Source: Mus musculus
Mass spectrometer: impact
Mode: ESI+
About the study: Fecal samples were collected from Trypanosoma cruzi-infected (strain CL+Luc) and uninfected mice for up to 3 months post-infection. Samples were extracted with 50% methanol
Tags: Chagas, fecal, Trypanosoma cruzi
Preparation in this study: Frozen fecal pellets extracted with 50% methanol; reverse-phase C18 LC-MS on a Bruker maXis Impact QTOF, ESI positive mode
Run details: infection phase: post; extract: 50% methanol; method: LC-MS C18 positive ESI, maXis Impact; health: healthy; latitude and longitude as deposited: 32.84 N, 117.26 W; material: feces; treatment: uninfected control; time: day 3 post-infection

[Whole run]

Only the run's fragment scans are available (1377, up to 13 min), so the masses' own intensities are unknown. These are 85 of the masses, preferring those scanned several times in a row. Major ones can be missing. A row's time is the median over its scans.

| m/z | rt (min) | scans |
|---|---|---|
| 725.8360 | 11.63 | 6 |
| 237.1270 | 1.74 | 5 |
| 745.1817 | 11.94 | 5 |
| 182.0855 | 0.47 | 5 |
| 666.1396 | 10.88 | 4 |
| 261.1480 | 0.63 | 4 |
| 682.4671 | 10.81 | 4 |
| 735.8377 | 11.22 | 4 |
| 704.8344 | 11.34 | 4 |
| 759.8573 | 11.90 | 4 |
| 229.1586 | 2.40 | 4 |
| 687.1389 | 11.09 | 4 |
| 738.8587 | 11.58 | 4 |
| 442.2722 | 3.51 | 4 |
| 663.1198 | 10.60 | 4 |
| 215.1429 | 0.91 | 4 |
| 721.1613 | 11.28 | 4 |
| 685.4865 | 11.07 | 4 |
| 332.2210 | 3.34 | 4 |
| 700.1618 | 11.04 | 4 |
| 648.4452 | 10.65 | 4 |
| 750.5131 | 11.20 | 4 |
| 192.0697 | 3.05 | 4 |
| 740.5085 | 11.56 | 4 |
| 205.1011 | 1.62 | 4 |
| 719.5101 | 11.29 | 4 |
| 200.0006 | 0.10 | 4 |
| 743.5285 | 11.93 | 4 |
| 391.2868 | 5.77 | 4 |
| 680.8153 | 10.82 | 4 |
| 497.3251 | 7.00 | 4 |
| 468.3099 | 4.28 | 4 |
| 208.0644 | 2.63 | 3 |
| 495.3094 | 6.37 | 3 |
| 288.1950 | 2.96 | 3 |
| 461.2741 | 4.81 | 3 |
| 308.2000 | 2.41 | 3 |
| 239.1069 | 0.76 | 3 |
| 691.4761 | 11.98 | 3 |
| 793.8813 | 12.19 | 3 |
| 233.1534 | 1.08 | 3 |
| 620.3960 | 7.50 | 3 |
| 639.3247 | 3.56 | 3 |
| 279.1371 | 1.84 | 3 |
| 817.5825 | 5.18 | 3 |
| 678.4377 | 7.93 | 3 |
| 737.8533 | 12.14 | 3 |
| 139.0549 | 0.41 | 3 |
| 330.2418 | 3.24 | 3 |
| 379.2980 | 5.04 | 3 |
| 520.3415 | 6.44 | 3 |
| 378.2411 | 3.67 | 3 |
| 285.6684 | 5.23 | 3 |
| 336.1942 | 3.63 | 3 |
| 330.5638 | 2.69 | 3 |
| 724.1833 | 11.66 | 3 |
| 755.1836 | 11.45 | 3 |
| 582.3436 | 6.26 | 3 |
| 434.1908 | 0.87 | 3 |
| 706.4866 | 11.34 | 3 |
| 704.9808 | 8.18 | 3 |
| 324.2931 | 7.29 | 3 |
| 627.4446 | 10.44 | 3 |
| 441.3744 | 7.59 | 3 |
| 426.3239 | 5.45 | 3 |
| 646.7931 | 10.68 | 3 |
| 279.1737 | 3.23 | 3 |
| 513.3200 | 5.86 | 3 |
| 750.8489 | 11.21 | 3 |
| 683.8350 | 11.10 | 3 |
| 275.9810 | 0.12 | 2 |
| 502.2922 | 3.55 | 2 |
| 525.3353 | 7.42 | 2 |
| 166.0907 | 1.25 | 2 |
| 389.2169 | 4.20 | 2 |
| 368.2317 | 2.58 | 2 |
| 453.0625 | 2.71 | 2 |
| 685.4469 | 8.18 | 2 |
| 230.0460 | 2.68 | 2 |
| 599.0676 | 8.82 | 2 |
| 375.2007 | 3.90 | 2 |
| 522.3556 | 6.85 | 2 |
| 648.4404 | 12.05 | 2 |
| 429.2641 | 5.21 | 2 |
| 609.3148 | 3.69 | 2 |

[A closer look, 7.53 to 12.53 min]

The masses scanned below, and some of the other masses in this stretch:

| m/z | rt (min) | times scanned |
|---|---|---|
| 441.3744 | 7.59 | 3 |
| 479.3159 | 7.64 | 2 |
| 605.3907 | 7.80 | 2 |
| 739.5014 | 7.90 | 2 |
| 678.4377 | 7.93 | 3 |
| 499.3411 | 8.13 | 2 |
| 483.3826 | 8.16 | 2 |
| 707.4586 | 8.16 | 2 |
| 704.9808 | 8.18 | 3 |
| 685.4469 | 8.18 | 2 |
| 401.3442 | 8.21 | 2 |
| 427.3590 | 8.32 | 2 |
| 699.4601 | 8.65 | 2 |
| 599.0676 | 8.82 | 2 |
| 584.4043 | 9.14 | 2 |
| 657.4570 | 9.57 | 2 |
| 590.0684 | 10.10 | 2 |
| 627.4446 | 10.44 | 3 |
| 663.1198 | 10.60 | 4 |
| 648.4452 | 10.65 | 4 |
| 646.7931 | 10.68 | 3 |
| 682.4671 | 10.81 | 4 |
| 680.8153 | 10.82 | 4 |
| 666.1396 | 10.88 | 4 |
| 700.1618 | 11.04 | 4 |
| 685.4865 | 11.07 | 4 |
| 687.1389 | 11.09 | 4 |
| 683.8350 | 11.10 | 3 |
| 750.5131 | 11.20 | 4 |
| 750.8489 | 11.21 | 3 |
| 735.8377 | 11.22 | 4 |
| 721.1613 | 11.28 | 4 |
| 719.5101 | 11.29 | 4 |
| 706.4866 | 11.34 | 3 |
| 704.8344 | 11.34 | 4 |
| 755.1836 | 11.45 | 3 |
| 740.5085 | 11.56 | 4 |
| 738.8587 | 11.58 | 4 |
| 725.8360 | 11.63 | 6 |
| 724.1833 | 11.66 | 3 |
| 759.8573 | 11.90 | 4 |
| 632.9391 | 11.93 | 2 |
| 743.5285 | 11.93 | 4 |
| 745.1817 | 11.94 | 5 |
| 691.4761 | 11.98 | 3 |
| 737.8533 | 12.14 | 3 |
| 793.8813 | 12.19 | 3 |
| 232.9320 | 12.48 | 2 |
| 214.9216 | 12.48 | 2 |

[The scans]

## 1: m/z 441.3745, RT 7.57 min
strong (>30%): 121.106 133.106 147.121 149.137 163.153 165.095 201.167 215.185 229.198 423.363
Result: Neutral losses: H2O to 423.363. Composition C30H49O2+; not identified further. A better scan would help confirm this. Much of the strong signal is not assigned to this ion.

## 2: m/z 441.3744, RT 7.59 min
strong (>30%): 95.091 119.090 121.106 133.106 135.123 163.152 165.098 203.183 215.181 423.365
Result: Neutral losses: H2O to 423.365. Composition C30H49O2+; not identified further. A better scan would help confirm this. Much of the strong signal is not assigned to this ion.

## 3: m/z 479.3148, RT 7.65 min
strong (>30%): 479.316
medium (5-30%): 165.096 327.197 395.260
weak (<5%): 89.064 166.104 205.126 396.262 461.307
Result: Neutral losses: H2O to 461.307. Likely formula C29H44O4 ([M+Na]+, ion C29H44NaO4+). Confidence 0.76.
Structure candidates for C29H44O4 [M+Na]+, most likely first: CC(C)=CC(O)C(O)C(C)=CCCC(C)=CCCC1(C)CCc2c(C)c(O)c(C)c(C)c2O1 (in silico) 8%; CC(=CCCC(C)=CCCC1(C)CCc2c(C)c(O)c(C)c(C)c2O1)CCC=C(CO)CO 4%; other 88%

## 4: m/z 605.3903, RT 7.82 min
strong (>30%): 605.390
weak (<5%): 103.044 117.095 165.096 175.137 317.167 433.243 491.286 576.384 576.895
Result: No formula scored well. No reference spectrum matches.

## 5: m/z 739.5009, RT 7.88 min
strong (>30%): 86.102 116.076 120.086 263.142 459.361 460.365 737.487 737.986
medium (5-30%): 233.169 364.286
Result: Tentative composition C42H67N4O7+. A better scan would help confirm this.

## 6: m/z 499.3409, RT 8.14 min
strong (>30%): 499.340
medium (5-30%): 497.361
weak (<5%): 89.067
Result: Tentative composition C29H48NaO5+. A better scan would help confirm this.

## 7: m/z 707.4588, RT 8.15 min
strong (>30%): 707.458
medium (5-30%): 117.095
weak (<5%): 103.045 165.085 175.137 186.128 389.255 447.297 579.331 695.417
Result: Tentative composition C34H68NaO13+. A better scan would help confirm this.

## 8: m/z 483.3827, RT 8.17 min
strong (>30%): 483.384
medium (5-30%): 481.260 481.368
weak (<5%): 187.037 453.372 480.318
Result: Neutral losses: CH2O to 453.372. Tentative composition C30H52NaO3+. A better scan would help confirm this.

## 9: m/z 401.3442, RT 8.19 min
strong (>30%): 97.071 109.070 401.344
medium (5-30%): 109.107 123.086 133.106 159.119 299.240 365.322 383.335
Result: Neutral losses: H2O to 383.335, 2 H2O to 365.322. Fragments: 383.335 C27H43O+, 365.322 C27H41+, 299.240 C21H31O+, 159.119 C12H15+. Likely formula C27H44O2 ([M+H]+, ion C27H45O2+). Much of the strong signal is not assigned to this ion.

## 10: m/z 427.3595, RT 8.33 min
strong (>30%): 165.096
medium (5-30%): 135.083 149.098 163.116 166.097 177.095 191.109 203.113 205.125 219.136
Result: Composition C29H47O2+; not identified further. A better scan would help confirm this. Much of the strong signal is not assigned to this ion.

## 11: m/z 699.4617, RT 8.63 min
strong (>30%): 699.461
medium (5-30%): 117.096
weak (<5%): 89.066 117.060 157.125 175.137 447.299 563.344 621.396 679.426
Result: Low-mass fragments fit 157.125 C9H17O2+. No formula scored well. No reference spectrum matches.

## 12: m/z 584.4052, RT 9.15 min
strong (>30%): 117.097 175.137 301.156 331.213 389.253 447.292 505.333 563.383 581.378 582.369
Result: Tentative composition C28H58NO11+. This spectrum alone may not be enough to confirm it. Much of the strong signal is not assigned to this ion.

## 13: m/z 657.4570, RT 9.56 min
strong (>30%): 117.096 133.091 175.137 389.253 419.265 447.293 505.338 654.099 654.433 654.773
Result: Tentative composition C34H66NaO10+. This spectrum alone may not be enough to confirm it. Much of the strong signal is not assigned to this ion.

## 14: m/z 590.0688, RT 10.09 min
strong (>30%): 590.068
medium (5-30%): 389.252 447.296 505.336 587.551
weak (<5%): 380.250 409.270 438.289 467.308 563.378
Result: Likely inorganic or metal-containing ion. A better scan would help confirm this. Confidence 0.78.

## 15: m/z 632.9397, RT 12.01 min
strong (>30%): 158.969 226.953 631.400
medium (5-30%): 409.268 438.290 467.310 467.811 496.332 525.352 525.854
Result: Likely inorganic or metal-containing ion. A better scan would help confirm this. Confidence 0.58.

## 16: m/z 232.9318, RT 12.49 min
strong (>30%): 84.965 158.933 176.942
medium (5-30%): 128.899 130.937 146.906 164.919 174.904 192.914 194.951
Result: Likely inorganic or metal-containing ion. Confidence 0.80.

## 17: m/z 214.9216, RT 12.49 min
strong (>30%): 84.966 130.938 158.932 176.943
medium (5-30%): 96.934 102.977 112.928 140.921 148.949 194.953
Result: Likely inorganic or metal-containing ion. Confidence 0.80.

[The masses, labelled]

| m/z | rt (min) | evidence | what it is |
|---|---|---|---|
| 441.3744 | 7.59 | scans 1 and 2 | probably C30H49O2+ (the spectrum may be mixed) |
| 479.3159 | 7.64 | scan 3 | probably C29H44O4 [M+Na]+ |
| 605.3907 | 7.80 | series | probably a PEG-type polymer or detergent, in a series with steps of C2H4O |
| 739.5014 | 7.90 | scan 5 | tentatively C42H67N4O7+ |
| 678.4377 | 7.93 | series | probably a PEG-type polymer or detergent, in a series with steps of C2H4O |
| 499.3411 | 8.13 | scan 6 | tentatively C29H48NaO5+ |
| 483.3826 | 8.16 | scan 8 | tentatively C30H52NaO3+ |
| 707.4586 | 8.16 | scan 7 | tentatively C34H68NaO13+, in a PEG-type series, so probably a contaminant |
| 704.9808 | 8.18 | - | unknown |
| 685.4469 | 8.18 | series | probably a PEG-type polymer or detergent, in a series with steps of C2H4O |
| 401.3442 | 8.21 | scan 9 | probably C27H44O2 [M+H]+ (the spectrum may be mixed) |
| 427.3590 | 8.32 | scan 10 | probably C29H47O2+ (the spectrum may be mixed) |
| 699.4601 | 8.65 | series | probably a PEG-type polymer or detergent, in a series with steps of C2H4O |
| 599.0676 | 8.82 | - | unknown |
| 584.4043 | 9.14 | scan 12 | tentatively C28H58NO11+ (the spectrum may be mixed) |
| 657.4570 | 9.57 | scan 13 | tentatively C34H66NaO10+ (the spectrum may be mixed), in a PEG-type series, so probably a contaminant |
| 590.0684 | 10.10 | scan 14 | probably an inorganic or metal-containing ion |
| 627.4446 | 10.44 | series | probably a PEG-type polymer or detergent, in a series with steps of C2H4O |
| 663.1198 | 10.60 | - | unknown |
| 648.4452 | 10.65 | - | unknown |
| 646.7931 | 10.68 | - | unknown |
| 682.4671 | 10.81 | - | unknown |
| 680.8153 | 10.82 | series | probably a PEG-type polymer or detergent, in a series with steps of C2H4O |
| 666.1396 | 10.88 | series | probably a PEG-type polymer or detergent, in a series with steps of C2H4O |
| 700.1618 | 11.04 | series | probably a PEG-type polymer or detergent, in a series with steps of C2H4O |
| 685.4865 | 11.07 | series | probably a PEG-type polymer or detergent, in a series with steps of C2H4O |
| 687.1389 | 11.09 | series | probably a PEG-type polymer or detergent, in a series with steps of C2H4O |
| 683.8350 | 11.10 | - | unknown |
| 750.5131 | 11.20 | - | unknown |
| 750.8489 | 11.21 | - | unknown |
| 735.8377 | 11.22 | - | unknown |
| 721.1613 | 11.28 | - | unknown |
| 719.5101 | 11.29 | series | probably a PEG-type polymer or detergent, in a series with steps of C2H4O |
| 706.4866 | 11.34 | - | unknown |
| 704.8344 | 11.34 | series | probably a PEG-type polymer or detergent, in a series with steps of C2H4O |
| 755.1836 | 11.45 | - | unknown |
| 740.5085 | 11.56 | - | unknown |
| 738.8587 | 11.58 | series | probably a PEG-type polymer or detergent, in a series with steps of C2H4O |
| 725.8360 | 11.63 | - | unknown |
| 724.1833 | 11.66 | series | probably a PEG-type polymer or detergent, in a series with steps of C2H4O |
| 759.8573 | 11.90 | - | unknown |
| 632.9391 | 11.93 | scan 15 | probably an inorganic or metal-containing ion |
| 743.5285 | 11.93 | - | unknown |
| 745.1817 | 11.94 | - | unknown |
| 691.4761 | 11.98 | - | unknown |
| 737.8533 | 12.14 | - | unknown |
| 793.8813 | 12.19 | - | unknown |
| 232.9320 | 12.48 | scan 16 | probably an inorganic or metal-containing ion |
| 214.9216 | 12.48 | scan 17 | probably an inorganic or metal-containing ion |